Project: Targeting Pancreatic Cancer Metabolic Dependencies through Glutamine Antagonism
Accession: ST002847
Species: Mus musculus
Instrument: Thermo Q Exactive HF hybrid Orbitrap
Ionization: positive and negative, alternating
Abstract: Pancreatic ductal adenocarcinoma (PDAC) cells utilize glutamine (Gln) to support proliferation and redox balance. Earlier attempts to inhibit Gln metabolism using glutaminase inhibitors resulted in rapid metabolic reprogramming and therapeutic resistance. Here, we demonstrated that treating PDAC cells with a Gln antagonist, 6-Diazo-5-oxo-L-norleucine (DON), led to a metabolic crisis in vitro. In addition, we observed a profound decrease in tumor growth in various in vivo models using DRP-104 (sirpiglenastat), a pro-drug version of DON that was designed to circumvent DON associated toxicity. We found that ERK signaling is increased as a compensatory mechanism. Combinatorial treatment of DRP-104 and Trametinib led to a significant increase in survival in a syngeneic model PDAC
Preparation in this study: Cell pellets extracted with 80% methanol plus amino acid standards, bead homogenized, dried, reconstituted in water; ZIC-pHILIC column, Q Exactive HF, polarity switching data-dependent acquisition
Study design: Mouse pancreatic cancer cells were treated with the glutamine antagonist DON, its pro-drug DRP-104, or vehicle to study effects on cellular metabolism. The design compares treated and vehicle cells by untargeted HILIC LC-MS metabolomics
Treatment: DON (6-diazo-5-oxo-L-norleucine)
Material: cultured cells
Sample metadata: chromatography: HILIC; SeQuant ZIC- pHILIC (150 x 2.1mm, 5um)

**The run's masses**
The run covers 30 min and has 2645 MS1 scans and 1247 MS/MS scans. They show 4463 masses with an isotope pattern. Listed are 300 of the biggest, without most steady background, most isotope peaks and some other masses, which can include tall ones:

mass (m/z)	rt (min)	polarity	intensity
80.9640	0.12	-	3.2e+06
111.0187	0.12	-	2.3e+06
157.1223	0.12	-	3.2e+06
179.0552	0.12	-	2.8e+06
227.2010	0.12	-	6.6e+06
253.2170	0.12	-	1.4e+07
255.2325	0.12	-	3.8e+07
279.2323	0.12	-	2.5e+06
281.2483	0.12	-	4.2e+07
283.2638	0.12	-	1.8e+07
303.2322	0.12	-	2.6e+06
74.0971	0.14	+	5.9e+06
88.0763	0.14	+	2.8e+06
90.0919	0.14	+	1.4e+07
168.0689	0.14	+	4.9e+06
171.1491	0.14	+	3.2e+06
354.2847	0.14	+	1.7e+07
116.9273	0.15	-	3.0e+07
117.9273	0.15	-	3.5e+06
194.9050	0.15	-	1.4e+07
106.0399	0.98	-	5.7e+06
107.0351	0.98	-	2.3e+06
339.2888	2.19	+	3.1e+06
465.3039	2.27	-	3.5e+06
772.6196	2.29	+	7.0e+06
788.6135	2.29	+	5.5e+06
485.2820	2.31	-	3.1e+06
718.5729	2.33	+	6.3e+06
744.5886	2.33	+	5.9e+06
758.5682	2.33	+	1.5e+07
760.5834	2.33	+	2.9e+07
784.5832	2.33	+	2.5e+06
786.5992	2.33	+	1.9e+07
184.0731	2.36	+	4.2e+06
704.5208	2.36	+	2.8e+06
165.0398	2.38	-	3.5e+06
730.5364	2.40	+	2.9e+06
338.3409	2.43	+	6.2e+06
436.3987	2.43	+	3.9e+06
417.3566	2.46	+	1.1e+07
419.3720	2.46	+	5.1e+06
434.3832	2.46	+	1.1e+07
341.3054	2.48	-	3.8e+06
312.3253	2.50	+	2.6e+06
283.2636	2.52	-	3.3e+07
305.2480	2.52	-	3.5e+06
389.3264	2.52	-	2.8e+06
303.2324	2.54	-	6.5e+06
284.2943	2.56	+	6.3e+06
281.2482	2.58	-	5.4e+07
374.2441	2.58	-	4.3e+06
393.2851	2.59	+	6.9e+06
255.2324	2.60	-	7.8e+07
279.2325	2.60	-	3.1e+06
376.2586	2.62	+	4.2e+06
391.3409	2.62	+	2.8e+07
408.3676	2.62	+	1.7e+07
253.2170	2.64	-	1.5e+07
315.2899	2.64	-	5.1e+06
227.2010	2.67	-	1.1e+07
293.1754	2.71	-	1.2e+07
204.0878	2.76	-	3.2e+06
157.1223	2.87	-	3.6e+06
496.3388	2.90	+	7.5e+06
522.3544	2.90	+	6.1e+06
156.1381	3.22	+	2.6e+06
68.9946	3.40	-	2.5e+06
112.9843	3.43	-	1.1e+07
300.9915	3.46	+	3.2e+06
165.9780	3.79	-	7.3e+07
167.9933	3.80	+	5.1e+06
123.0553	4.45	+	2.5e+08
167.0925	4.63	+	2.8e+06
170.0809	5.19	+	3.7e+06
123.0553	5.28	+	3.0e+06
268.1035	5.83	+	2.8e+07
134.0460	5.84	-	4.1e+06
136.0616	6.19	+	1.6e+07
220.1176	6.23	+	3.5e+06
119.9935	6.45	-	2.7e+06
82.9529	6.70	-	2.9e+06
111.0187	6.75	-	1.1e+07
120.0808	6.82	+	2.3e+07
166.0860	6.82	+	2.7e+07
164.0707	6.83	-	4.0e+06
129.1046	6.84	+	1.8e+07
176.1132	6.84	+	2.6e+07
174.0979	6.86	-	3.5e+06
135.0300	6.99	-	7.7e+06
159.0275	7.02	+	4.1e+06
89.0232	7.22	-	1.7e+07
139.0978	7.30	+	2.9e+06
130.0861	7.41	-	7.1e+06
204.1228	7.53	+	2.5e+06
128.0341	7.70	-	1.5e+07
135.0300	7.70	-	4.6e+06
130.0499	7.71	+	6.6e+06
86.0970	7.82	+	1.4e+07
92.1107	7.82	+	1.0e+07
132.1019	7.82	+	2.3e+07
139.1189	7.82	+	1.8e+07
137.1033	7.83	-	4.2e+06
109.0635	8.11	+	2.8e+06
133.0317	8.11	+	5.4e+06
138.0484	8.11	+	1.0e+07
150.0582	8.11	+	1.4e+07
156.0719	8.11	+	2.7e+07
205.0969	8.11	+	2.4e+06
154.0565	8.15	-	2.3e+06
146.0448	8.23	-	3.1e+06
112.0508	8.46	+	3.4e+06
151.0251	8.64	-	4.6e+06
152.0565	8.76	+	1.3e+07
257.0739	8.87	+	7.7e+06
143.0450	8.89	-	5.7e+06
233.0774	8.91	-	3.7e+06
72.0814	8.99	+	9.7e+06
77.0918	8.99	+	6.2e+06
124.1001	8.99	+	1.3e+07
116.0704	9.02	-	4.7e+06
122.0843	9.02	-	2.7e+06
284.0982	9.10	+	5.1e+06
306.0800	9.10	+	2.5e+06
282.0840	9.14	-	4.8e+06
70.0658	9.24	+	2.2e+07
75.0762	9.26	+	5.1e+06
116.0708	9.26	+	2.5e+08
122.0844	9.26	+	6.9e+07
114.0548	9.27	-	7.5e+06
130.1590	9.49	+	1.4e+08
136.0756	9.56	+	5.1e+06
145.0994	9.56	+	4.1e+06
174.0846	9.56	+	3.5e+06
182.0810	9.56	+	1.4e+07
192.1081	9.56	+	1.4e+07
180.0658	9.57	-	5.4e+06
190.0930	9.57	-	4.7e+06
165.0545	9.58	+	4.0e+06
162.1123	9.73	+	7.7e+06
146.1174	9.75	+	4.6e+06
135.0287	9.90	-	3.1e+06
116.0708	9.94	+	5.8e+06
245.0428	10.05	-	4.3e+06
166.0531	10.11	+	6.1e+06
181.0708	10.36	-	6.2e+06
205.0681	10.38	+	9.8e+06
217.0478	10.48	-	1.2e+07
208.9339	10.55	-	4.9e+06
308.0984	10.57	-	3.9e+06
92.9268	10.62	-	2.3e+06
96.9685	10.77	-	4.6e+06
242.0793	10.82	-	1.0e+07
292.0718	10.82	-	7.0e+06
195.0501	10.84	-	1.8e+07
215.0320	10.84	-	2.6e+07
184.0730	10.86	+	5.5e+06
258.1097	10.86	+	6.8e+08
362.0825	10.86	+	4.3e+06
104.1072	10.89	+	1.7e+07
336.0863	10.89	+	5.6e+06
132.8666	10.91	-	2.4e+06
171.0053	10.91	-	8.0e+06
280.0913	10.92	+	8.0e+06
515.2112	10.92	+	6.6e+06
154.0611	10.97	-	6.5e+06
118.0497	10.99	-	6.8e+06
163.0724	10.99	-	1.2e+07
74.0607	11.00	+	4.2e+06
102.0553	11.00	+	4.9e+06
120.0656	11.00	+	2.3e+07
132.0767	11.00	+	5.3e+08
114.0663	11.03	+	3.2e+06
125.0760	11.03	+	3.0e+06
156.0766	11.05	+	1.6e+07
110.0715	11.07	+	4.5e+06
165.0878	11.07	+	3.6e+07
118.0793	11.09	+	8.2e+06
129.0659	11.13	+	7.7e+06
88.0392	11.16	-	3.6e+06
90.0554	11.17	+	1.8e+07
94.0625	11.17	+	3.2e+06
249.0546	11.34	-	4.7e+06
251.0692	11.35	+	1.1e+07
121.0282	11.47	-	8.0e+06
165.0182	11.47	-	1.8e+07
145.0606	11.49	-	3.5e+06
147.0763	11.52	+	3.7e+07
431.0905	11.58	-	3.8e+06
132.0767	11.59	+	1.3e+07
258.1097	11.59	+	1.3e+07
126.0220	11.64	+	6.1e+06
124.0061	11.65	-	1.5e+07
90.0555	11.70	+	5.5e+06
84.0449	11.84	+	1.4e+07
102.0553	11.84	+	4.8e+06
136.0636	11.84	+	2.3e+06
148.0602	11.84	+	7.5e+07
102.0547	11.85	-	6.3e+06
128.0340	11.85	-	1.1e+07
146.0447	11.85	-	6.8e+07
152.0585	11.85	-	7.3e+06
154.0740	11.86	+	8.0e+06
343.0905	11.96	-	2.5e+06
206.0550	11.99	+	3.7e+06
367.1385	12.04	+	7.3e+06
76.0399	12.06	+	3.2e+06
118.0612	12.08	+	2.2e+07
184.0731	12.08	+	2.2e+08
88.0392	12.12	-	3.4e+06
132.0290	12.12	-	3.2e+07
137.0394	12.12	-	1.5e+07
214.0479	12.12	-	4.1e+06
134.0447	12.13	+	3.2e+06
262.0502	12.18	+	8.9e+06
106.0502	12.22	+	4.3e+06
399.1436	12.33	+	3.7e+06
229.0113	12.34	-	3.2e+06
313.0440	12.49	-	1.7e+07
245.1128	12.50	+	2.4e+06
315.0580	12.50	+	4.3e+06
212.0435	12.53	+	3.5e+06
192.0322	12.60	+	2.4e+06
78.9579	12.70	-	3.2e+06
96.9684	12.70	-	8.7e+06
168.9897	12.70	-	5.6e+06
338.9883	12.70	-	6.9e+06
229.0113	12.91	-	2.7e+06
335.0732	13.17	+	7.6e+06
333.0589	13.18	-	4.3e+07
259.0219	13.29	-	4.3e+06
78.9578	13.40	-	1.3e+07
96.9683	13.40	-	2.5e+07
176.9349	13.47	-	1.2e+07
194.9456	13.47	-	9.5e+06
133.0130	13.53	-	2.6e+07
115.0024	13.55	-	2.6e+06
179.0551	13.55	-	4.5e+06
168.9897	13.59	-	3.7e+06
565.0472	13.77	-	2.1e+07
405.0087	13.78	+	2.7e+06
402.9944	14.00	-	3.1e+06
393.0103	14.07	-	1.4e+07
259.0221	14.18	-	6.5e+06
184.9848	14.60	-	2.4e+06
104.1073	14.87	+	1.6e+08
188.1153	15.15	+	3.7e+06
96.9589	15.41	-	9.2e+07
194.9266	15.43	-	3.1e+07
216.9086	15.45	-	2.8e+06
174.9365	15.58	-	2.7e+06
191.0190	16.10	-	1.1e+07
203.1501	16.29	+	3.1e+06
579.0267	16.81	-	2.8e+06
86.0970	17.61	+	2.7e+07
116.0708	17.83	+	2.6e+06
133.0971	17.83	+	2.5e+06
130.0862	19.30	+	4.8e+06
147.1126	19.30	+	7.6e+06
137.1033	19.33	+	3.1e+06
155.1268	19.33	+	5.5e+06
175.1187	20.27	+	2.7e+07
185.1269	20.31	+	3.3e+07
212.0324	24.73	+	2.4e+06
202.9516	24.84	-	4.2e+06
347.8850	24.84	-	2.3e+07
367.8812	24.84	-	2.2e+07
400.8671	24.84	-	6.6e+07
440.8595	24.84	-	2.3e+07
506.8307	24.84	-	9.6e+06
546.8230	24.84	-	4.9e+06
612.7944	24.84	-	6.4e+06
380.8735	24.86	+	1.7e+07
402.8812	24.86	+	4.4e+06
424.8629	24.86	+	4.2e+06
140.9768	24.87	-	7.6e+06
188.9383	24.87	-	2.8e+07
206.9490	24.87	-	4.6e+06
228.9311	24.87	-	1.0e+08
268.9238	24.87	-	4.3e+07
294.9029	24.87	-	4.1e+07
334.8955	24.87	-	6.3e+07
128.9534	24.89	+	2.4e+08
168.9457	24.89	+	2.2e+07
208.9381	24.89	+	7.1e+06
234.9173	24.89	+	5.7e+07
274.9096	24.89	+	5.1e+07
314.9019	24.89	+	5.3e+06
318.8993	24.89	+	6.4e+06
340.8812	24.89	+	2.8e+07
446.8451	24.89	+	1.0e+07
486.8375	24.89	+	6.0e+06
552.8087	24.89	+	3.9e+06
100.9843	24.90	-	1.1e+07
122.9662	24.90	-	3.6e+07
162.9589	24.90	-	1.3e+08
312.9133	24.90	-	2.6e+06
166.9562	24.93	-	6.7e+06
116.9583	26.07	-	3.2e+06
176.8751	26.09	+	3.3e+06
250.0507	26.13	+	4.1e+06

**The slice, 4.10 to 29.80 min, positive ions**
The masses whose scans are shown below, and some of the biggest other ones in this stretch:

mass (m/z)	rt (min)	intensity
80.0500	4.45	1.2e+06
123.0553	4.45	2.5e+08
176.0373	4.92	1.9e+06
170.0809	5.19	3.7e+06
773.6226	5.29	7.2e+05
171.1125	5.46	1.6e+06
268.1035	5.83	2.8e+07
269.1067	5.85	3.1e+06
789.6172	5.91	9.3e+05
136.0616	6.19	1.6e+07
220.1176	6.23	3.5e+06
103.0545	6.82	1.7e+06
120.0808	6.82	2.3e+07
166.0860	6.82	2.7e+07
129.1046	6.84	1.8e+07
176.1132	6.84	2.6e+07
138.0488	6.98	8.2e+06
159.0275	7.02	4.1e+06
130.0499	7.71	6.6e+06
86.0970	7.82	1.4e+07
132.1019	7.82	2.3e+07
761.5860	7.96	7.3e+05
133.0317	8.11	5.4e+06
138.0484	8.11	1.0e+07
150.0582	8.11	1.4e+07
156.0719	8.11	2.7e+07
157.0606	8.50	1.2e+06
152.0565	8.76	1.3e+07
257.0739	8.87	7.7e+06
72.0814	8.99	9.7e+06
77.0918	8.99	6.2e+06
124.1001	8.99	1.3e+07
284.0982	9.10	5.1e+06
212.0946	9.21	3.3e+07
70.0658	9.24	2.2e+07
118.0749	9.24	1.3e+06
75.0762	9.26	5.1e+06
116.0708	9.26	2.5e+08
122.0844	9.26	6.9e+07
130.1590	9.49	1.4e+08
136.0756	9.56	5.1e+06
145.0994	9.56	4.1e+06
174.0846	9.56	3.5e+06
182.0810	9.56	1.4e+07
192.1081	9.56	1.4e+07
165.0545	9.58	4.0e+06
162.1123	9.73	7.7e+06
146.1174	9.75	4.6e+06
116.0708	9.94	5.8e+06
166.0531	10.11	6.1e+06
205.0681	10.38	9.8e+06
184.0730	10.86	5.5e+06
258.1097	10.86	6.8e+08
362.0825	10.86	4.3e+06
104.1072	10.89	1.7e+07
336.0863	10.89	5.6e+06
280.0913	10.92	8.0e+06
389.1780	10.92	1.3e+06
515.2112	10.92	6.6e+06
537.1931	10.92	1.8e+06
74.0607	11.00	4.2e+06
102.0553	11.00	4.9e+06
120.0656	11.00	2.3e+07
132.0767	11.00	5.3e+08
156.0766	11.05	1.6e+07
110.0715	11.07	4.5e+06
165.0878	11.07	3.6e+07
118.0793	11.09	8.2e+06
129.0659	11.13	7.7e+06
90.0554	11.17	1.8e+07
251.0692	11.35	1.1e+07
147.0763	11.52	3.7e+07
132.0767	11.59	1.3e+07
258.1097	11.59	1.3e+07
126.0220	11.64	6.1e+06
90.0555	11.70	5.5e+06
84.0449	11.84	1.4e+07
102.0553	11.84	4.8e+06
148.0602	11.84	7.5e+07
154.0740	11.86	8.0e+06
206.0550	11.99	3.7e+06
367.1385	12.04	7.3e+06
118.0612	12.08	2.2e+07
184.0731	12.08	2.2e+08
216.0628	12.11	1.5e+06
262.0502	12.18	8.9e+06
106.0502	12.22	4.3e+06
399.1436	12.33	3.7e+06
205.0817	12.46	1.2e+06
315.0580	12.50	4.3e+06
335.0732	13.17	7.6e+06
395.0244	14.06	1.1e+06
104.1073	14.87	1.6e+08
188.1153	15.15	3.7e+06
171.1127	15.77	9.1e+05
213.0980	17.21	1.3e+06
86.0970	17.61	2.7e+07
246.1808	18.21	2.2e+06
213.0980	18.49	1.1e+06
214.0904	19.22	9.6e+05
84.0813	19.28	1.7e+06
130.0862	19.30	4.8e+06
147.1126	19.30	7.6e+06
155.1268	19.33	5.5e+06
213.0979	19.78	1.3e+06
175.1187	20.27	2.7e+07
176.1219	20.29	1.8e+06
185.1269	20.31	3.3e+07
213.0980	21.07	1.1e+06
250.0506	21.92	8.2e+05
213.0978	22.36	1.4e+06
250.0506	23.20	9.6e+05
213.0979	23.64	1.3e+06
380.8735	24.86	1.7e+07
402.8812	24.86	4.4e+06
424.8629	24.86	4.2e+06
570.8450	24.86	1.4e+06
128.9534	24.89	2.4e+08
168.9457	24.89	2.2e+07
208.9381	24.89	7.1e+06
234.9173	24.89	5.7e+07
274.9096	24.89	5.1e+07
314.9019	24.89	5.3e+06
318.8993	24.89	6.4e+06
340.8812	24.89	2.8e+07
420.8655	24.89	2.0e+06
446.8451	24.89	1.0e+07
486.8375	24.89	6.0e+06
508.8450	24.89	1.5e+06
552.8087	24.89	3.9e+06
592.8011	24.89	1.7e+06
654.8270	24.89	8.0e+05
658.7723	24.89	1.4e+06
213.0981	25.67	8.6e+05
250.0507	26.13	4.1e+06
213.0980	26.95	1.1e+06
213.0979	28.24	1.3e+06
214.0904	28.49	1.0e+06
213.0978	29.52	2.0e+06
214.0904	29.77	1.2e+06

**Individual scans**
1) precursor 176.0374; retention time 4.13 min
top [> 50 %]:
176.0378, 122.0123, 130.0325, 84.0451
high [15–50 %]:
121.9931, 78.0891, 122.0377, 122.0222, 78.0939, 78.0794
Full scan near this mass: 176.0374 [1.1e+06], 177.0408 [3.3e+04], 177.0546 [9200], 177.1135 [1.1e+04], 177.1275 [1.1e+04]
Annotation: Tentative composition C6H10NO3S+. This spectrum alone may not be enough to confirm it. Some main peaks are unassigned, so the spectrum may be mixed.

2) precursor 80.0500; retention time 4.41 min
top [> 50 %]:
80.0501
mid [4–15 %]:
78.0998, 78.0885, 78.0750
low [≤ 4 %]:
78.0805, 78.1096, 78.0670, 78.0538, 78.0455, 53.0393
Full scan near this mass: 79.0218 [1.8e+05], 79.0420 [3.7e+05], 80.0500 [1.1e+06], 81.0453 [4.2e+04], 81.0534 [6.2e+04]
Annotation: Precursor loses HCN to 53.0393. Low-mass fragments fit 53.0393 C4H5+.

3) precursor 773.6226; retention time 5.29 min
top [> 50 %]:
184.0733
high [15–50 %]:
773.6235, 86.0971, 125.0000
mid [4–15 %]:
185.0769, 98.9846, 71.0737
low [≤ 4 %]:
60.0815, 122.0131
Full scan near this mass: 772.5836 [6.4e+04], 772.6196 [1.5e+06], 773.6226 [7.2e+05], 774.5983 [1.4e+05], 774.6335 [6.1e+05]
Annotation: Likely the lipid PC O-36:2 (C44H86NO7P, [M+H]+). What was isolated is the M+1 isotope of that ion.

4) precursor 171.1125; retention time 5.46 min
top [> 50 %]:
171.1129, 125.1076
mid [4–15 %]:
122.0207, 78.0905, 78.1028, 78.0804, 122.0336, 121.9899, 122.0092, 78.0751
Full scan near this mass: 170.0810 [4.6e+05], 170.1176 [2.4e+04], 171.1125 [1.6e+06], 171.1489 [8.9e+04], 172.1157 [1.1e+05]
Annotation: Likely formula C8H14N2O2 ([M+H]+, ion C8H15N2O2+).

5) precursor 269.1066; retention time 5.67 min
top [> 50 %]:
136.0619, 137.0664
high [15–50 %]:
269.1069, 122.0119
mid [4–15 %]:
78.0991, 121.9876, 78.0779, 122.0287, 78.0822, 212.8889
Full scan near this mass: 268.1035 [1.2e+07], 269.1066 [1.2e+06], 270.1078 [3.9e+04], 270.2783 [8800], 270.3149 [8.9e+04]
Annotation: [M+H]+ of C10H13N5O4; a weak lead is Adenosine, Nc1ncnc2c1ncn2C1OC(CO)C(O)C1O or something close to it. Class: Purine nucleosides. What was isolated is the M+1 isotope of that ion.

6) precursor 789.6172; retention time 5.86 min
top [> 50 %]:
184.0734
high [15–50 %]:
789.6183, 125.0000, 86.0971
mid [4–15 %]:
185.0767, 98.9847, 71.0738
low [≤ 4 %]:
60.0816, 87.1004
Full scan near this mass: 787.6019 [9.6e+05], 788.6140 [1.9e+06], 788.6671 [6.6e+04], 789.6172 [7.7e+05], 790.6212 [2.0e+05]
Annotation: [M+H]+ of PC 36:1, C44H86NO8P. What was isolated is the M+1 isotope of that ion.

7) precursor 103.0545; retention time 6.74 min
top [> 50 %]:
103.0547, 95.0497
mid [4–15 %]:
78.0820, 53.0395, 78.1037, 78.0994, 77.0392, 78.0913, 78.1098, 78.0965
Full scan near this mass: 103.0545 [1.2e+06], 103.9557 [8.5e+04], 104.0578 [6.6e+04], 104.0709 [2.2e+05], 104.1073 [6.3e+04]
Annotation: Low-mass fragments fit 77.0392 C6H5+.

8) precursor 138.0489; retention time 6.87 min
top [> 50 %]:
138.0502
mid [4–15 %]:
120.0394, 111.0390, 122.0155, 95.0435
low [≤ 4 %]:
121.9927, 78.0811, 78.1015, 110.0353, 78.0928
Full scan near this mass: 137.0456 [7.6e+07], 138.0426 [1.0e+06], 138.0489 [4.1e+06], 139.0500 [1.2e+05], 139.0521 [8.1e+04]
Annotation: Precursor loses H2O to 120.0394, HCN to 111.0390, HNCO to 95.0435.

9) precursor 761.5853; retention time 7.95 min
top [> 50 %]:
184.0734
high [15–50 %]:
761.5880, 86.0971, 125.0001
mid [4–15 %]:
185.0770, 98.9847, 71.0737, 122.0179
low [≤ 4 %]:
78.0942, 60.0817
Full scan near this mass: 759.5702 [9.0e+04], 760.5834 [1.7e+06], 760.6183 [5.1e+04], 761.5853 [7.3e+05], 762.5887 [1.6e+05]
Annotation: The ion is C42H83NO8P+. Class: Glycerophospholipids. What was isolated is the M+1 isotope of that ion.

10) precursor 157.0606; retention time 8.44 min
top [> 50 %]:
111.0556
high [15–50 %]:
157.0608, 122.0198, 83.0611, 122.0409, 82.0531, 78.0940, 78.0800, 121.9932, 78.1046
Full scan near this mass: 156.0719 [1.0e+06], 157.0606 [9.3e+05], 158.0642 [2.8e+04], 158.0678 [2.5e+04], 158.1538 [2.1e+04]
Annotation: Likely formula C6H8N2O3 ([M+H]+, ion C6H9N2O3+).
Assigned peaks:
  157.0608 C6H9N2O3+ (precursor)
  111.0556 C5H7N2O+ loss of CH2O2
  83.0611 C4H7N2+ loss of C2H2O3
Candidates for C6H8N2O3 [M+H]+, with the chance of each:
  O=C(O)C(O)Cc1c[nH]cn1: 0.32
  Imidazol-4-one-5-propionic acid, O=C(O)CCC1N=CNC1=O: 0.08
  none of these: 0.60

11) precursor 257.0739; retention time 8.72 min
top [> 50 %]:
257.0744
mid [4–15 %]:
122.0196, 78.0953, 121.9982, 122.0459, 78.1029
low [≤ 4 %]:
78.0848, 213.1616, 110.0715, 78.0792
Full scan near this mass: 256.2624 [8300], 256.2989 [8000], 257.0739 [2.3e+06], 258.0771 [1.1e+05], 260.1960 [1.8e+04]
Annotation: Unknown.

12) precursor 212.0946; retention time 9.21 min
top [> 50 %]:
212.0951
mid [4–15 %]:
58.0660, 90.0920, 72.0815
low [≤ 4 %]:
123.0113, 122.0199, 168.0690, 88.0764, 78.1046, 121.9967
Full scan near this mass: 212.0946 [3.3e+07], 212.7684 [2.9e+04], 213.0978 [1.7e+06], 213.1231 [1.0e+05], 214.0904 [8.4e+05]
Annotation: Tentatively C[N+](C)(CCO)CCCS(=O)(=O)[O-] (C7H17NO4S, [M+H]+). Class: Organic sulfonic acids and derivatives.
Assigned peaks:
  212.0951 C7H18NO4S+ (precursor)
  168.0690 C5H14NO3S+ loss of C2H4O
  123.0113 C3H7O3S+ loss of C4H11NO
  90.0920 C4H12NO+
  88.0764 C4H10NO+
  72.0815 C4H10N+
  58.0660 C3H8N+
Candidates for C7H17NO4S [M+H]+, with the chance of each:
  C[N+](C)(CCO)CCCS(=O)(=O)[O-]: 0.68
  none of these: 0.32

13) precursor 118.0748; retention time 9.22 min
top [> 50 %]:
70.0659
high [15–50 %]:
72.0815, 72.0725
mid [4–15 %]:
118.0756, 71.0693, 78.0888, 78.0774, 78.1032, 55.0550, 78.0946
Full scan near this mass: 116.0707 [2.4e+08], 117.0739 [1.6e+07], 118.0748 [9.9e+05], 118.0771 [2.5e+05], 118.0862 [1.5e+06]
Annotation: Low-mass fragments fit 72.0815 C4H10N+, 70.0659 C4H8N+, 55.0550 C4H7+. Commonly read as 70.0659 (proline immonium), though other structures fit. The spectrum may be mixed.

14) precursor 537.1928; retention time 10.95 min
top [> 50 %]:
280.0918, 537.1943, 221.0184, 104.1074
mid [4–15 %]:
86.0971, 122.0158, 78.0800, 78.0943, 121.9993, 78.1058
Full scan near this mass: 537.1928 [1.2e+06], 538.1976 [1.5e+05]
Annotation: Low-mass fragments fit 104.1074 C5H14NO+, 86.0971 C5H12N+. Commonly read as 104.1074 (choline), though other structures fit.

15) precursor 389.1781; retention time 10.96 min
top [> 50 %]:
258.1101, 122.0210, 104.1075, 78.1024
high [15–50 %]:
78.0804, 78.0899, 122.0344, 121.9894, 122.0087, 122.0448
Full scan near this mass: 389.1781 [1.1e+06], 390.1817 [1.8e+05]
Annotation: Low-mass fragments fit 104.1075 C5H14NO+. Commonly read as 104.1075 (choline), though other structures fit.

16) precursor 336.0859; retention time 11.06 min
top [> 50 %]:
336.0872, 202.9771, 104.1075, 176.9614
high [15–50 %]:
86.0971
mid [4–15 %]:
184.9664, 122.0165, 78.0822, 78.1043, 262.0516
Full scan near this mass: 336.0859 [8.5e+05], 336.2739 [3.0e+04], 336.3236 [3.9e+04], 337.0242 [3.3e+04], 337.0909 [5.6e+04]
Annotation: Low-mass fragments fit 104.1075 C5H14NO+, 86.0971 C5H12N+. Commonly read as 104.1075 (choline), 86.0971 (leucine or isoleucine immonium), though other structures fit.

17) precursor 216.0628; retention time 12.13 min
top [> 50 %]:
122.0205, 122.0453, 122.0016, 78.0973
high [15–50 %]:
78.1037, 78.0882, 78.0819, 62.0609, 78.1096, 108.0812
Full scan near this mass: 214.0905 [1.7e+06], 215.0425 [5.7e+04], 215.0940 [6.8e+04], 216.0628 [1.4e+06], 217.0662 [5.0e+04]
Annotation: Low-mass fragments fit 108.0812 C7H10N+, 62.0609 C2H8NO+.

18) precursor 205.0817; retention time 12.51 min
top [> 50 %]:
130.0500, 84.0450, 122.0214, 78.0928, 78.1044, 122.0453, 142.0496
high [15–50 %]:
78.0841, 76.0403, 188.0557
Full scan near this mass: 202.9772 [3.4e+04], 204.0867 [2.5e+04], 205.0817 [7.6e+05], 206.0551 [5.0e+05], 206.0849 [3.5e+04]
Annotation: Tentatively Glutamylglycine, NC(CCC(=O)NCC(=O)O)C(=O)O (C7H12N2O5, [M+H]+). Class: Carboxylic acids and derivatives.
Assigned peaks:
  188.0557 C7H10NO5+ loss of NH3
  130.0500 C5H8NO3+ loss of C2H5NO2
  84.0450 C4H6NO+
  76.0403 C2H6NO2+
Candidates for C7H12N2O5 [M+H]+, with the chance of each:
  Glutamylglycine, NC(CCC(=O)NCC(=O)O)C(=O)O: 0.70
  glycyl-glutamate, NCC(=O)NC(CCC(=O)O)C(=O)O: 0.08
  none of these: 0.22

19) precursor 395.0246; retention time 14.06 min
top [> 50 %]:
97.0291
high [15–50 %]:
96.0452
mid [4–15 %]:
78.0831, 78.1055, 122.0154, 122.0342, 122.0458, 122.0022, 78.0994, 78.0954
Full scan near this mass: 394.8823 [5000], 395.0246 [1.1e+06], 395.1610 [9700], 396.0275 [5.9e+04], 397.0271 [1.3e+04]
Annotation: Low-mass fragments fit 97.0291 C5H5O2+, 96.0452 C5H6NO+. Tentative formulas, best first: C13H11F3N2O7P+ 0.12.

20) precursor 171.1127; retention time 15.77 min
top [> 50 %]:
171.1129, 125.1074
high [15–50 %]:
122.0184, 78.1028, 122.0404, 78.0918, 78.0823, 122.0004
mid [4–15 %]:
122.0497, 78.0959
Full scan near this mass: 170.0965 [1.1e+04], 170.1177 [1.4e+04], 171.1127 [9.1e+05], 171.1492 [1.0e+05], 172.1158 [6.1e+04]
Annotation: Likely formula C8H14N2O2 ([M+H]+, ion C8H15N2O2+).

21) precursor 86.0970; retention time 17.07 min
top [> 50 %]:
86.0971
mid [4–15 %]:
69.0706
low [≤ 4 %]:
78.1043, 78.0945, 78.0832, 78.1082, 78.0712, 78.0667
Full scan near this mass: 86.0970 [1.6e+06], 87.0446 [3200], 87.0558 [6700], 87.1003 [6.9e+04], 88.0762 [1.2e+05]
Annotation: The ion is C5H12N+.

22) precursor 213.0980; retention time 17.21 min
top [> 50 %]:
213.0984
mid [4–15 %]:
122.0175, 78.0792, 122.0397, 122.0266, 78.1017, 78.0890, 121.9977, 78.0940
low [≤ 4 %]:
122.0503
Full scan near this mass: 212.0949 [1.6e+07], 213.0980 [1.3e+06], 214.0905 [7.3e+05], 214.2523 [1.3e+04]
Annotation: The ion is C7H18NO4S+. What was isolated is the M+1 isotope of that ion.

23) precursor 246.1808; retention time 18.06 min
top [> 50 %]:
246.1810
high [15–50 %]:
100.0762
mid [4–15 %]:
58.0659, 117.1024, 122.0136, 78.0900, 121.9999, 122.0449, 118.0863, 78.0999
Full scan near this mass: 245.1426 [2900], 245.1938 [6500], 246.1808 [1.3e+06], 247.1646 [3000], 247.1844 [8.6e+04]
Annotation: Tentative composition C11H24N3O3+.
Assigned peaks:
  246.1810 C11H24N3O3+ (precursor)
  118.0863 C5H12NO2+
  117.1024 C5H13N2O+
  100.0762 C5H10NO+
  58.0659 C3H8N+

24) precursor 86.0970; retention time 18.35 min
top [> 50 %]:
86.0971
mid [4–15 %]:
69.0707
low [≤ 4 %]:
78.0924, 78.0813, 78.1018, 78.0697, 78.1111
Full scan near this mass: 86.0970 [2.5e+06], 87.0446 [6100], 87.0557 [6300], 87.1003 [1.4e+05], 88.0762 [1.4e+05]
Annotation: The ion is C5H12N+.

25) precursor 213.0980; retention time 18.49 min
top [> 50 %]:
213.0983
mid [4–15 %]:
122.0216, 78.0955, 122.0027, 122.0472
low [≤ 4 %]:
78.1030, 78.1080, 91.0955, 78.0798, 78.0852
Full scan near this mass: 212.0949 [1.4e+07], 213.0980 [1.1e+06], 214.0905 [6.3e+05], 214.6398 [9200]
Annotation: The ion is C7H18NO4S+. What was isolated is the M+1 isotope of that ion.

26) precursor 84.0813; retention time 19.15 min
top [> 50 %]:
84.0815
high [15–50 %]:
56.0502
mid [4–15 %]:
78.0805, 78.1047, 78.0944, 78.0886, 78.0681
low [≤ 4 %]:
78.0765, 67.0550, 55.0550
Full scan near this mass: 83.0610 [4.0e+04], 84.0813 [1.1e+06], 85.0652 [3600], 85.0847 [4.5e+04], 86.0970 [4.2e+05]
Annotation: Precursor loses C2H4 to 56.0502. Low-mass fragments fit 67.0550 C5H7+, 56.0502 C3H6N+, 55.0550 C4H7+.

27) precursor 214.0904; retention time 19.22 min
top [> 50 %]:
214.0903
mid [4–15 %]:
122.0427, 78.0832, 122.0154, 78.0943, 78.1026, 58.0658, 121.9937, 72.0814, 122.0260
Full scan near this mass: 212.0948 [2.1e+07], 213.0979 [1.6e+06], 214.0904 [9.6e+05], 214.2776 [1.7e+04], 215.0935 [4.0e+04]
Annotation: Low-mass fragments fit 72.0814 C4H10N+, 58.0658 C3H8N+.

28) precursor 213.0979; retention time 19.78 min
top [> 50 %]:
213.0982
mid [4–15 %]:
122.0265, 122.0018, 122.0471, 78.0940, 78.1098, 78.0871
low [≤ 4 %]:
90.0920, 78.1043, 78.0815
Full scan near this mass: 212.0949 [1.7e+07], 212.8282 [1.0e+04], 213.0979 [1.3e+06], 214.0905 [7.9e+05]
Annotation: Low-mass fragments fit 90.0920 C4H12NO+.

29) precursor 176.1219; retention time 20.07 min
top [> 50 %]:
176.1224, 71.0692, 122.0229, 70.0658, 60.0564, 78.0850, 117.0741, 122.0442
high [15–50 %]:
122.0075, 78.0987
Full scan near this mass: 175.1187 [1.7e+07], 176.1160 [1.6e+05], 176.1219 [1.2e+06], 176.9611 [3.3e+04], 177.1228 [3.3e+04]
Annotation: Low-mass fragments fit 70.0658 C4H8N+. Commonly read as 70.0658 (proline immonium), though other structures fit.

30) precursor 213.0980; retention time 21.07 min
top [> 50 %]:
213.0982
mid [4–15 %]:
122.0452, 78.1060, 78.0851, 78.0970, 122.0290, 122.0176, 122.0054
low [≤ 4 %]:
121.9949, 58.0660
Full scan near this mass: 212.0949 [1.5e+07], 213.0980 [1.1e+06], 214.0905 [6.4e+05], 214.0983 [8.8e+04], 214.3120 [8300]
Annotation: Low-mass fragments fit 58.0660 C3H8N+.

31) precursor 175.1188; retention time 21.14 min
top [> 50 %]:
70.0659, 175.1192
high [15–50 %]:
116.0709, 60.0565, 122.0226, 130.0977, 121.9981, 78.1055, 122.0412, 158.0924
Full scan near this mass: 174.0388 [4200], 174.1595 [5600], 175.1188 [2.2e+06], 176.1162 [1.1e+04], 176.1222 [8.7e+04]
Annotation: [M+H]+ of C6H14N4O2; a weak lead is Arginine, NC(N)=NCCCC(N)C(=O)O or something close to it. Class: Carboxylic acids and derivatives. This scan alone may not settle the call.
Assigned peaks:
  175.1192 C6H15N4O2+ (precursor)
  158.0924 C6H12N3O2+ loss of NH3
  130.0977 C5H12N3O+ loss of CH3NO
  116.0709 C5H10NO2+ loss of CH5N3
  70.0659 C4H8N+
Candidates for C6H14N4O2 [M+H]+, with the chance of each:
  Arginine, NC(N)=NCCCC(N)C(=O)O: 0.30
  none of these: 0.70

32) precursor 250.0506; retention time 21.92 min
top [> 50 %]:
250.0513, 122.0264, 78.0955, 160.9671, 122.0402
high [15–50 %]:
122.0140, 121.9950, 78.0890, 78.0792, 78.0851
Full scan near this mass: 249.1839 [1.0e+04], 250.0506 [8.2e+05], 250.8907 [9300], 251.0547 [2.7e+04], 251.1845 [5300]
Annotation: Tentative composition C7H17KNO4S+. Another ion of the same compound would help confirm this.

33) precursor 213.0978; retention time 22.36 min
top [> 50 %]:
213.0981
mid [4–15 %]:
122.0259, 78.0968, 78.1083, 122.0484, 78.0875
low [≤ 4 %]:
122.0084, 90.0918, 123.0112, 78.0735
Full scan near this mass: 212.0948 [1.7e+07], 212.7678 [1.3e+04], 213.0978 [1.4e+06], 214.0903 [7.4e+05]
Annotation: The ion is C7H18NO4S+. What was isolated is the M+1 isotope of that ion.

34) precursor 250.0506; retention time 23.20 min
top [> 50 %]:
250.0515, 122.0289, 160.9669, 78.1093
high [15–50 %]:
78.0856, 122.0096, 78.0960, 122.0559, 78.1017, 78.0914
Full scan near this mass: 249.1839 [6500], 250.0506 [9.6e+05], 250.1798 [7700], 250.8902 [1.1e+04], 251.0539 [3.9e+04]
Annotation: Tentative composition C7H17KNO4S+. Another ion of the same compound would help confirm this. Some main peaks are unassigned, so the spectrum may be mixed.

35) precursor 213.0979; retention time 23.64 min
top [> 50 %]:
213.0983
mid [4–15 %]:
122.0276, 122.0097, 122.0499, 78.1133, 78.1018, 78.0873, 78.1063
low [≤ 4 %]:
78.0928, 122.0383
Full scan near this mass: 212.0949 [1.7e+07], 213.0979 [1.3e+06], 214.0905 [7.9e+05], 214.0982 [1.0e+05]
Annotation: Unknown.

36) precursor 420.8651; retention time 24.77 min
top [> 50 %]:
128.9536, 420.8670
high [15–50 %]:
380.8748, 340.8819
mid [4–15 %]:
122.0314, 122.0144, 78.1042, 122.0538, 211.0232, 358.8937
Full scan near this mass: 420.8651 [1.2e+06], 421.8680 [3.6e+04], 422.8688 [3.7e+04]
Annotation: Likely inorganic or metal-containing ion.

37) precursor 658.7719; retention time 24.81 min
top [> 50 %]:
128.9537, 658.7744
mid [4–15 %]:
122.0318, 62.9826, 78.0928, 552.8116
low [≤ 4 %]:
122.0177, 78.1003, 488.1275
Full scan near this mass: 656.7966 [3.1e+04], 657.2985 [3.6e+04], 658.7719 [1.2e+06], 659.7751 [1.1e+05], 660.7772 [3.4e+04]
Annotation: Likely inorganic or metal-containing ion.

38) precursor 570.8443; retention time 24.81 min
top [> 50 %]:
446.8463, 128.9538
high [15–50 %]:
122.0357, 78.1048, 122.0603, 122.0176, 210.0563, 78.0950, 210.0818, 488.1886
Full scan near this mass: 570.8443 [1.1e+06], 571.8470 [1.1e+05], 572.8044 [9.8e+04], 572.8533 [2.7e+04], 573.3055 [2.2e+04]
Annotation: Likely inorganic or metal-containing ion. This scan alone may not settle the call.

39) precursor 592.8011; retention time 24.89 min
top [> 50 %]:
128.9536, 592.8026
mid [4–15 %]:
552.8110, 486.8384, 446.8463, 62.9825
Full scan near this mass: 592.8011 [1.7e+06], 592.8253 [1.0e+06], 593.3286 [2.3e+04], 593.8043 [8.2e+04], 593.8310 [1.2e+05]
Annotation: Likely inorganic or metal-containing ion.

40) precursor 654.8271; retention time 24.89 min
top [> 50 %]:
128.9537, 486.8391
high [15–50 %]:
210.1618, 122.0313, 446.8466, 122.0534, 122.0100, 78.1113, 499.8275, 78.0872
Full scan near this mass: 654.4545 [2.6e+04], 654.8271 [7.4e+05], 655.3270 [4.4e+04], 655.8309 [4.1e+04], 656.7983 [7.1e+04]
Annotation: Likely inorganic or metal-containing ion. This scan alone may not settle the call.

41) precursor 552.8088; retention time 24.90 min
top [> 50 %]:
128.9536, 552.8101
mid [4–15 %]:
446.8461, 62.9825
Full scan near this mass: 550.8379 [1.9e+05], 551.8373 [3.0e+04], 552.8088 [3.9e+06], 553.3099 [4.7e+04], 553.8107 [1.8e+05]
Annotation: Likely inorganic or metal-containing ion.

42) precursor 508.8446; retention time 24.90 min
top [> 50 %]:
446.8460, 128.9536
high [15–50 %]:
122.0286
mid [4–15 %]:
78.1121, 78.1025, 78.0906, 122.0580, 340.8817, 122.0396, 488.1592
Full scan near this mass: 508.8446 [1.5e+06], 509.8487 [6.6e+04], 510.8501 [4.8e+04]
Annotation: Likely inorganic or metal-containing ion.

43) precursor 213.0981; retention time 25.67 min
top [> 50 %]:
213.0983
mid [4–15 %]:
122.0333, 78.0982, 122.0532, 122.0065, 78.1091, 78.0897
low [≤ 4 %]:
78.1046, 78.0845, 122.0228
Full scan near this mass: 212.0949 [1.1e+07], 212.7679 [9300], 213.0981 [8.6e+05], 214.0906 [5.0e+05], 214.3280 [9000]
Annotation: Tentative composition C7H18NO4S+. What was isolated is the M+1 isotope of that ion.

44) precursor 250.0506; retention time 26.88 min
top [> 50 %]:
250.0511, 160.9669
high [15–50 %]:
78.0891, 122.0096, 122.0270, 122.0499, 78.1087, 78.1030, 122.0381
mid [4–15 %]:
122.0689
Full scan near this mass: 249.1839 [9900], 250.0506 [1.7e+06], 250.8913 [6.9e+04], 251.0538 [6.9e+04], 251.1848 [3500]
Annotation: Likely inorganic or metal-containing ion. This scan alone may not settle the call.

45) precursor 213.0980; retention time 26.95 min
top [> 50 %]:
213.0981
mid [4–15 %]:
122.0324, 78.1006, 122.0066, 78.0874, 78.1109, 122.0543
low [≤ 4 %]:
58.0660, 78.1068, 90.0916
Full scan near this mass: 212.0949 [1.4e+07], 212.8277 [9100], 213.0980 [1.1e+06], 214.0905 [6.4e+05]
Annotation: The ion is C7H18NO4S+. What was isolated is the M+1 isotope of that ion.

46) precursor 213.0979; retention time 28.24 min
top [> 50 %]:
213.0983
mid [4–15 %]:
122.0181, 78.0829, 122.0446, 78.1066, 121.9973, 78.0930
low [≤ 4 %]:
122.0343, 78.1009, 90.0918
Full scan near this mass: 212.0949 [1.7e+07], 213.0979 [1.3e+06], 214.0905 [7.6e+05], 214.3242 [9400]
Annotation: The ion is C7H18NO4S+. What was isolated is the M+1 isotope of that ion.

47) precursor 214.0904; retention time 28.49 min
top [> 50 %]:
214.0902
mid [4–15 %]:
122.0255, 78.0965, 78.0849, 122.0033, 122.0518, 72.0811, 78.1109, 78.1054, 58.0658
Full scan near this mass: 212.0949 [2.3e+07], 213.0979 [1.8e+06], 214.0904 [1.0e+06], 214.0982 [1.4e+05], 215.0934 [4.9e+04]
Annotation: Low-mass fragments fit 72.0811 C4H10N+, 58.0658 C3H8N+.

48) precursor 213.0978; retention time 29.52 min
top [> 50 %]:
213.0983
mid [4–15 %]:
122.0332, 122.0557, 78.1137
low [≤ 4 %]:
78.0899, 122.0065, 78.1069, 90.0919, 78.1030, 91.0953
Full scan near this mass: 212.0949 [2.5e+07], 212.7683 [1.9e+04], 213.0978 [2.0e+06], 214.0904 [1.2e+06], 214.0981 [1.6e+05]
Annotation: The ion is C7H18NO4S+. What was isolated is the M+1 isotope of that ion.

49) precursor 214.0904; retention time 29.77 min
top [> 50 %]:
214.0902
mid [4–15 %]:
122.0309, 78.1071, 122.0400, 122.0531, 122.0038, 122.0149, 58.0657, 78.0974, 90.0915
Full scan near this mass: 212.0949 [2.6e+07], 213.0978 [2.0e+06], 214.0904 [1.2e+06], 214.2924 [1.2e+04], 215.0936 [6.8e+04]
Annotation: Low-mass fragments fit 90.0915 C4H12NO+, 58.0657 C3H8N+.

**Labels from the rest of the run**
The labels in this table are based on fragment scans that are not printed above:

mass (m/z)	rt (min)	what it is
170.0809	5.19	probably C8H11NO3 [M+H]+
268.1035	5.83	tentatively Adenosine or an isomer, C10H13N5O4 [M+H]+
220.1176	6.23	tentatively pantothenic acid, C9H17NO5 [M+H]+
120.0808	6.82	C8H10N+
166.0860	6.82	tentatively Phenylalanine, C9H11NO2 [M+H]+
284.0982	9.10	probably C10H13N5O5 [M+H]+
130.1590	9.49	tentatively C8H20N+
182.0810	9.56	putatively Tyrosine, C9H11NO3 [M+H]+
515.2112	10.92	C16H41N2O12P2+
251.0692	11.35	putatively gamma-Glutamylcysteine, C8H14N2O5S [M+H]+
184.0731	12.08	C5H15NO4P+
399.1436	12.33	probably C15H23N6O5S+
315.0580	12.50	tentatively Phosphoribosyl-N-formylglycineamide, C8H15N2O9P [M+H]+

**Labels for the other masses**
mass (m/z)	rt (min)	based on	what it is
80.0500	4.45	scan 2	unknown
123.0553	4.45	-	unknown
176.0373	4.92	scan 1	tentatively C6H10NO3S+ (the spectrum may be mixed)
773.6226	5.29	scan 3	perhaps an isotope peak of C44H87NO7P+
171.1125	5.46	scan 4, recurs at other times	probably C8H14N2O2 [M+H]+ (perhaps background, or a peak's tail)
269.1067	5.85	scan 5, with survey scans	probably an isotope peak of 268.1035
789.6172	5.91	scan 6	perhaps an isotope peak of C44H87NO8P+
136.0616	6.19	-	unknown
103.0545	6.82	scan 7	unknown
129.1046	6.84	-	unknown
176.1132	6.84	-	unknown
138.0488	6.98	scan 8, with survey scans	probably an isotope peak of 137.0456
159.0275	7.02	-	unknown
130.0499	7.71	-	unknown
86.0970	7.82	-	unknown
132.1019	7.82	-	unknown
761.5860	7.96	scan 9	perhaps an isotope peak of C42H83NO8P+
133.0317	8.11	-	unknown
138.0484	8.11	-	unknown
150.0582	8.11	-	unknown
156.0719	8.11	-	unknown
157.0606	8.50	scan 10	probably C6H8N2O3 [M+H]+
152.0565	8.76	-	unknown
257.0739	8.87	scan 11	unknown
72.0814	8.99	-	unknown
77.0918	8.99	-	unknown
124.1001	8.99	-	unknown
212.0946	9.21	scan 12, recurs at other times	tentatively C[N+](C)(CCO)CCCS(=O)(=O)[O-], C7H17NO4S [M+H]+, usually a lab contaminant (perhaps background, or a peak's tail)
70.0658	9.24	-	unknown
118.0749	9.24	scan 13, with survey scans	probably an isotope peak of 116.0708
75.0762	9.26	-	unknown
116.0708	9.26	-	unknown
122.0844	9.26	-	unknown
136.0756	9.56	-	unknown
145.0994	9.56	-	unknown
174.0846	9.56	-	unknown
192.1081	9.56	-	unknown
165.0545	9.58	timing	probably [M+H-NH3]+ of the molecule that gives 182.0810 (putatively Tyrosine)
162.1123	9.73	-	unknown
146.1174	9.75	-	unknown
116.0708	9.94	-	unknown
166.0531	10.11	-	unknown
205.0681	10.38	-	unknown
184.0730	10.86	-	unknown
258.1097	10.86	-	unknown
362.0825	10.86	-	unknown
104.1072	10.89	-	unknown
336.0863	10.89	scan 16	unknown
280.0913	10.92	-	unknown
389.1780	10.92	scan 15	unknown
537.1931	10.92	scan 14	unknown
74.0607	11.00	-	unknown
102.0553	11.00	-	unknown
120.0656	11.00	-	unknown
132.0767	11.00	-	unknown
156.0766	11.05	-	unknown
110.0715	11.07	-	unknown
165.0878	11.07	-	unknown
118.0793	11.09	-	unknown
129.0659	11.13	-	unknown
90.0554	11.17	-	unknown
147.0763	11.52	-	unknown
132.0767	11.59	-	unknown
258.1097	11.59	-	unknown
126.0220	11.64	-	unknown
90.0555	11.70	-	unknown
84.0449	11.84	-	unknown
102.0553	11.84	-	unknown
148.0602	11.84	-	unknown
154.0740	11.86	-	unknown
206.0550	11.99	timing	probably [M+Na]+ of the molecule that gives 184.0731 (C5H14NO4P)
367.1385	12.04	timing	probably [2M+H]+ of the molecule that gives 184.0731 (C5H14NO4P)
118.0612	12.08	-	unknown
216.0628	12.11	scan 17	unknown
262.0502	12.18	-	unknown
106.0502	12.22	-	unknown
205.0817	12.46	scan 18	tentatively Glutamylglycine, C7H12N2O5 [M+H]+
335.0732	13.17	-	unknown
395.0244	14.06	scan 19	unknown
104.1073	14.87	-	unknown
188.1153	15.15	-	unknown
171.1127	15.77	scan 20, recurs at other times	probably C8H14N2O2 [M+H]+ (perhaps background, or a peak's tail)
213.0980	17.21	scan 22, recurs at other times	perhaps an isotope peak of C7H18NO4S+ (perhaps background, or a peak's tail)
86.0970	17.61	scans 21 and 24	probably C5H12N+
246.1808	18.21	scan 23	tentatively C11H24N3O3+
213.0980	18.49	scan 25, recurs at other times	perhaps an isotope peak of C7H18NO4S+ (perhaps background, or a peak's tail)
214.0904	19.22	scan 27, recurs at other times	unknown (perhaps background, or a peak's tail)
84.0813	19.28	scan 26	unknown
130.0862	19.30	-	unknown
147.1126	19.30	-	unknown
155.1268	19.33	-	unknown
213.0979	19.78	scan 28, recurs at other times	unknown (perhaps background, or a peak's tail)
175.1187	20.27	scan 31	tentatively Arginine or an isomer, C6H14N4O2 [M+H]+
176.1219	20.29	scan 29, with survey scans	probably an isotope peak of 175.1187
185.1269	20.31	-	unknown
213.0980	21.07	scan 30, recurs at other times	unknown (perhaps background, or a peak's tail)
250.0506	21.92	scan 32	tentatively C7H17KNO4S+
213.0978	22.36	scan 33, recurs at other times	perhaps an isotope peak of C7H18NO4S+ (perhaps background, or a peak's tail)
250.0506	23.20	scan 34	tentatively C7H17KNO4S+ (the spectrum may be mixed)
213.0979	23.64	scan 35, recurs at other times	unknown (perhaps background, or a peak's tail)
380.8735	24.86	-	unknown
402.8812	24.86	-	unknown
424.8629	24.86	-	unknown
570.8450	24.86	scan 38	probably an inorganic or metal-containing ion
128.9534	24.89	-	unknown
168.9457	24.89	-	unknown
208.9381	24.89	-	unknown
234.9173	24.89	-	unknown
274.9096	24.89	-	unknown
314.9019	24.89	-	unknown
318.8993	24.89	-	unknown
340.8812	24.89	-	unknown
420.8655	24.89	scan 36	probably an inorganic or metal-containing ion
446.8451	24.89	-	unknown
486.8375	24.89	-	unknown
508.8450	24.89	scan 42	probably an inorganic or metal-containing ion
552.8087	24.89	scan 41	probably an inorganic or metal-containing ion
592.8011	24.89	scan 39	probably an inorganic or metal-containing ion
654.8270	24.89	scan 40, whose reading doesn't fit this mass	unknown
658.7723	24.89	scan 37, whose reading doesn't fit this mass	unknown
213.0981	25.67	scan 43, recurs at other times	perhaps an isotope peak of C7H18NO4S+ (perhaps background, or a peak's tail)
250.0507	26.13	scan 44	probably an inorganic or metal-containing ion
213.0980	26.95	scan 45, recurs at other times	perhaps an isotope peak of C7H18NO4S+ (perhaps background, or a peak's tail)
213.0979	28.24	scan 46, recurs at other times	perhaps an isotope peak of C7H18NO4S+ (perhaps background, or a peak's tail)
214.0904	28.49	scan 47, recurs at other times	unknown (perhaps background, or a peak's tail)
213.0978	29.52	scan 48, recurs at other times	perhaps an isotope peak of C7H18NO4S+ (perhaps background, or a peak's tail)
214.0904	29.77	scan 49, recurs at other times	unknown (perhaps background, or a peak's tail)

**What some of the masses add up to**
- At 9.56 min, 2 masses probably come from one molecule, putatively Tyrosine (C9H11NO3): 182.0810 [M+H]+ and 165.0545 [M+H-NH3]+.
- At 12.08 min, 3 masses probably come from one molecule, C5H14NO4P: 184.0731 [M+H]+, 206.0550 [M+Na]+ and 367.1385 [2M+H]+.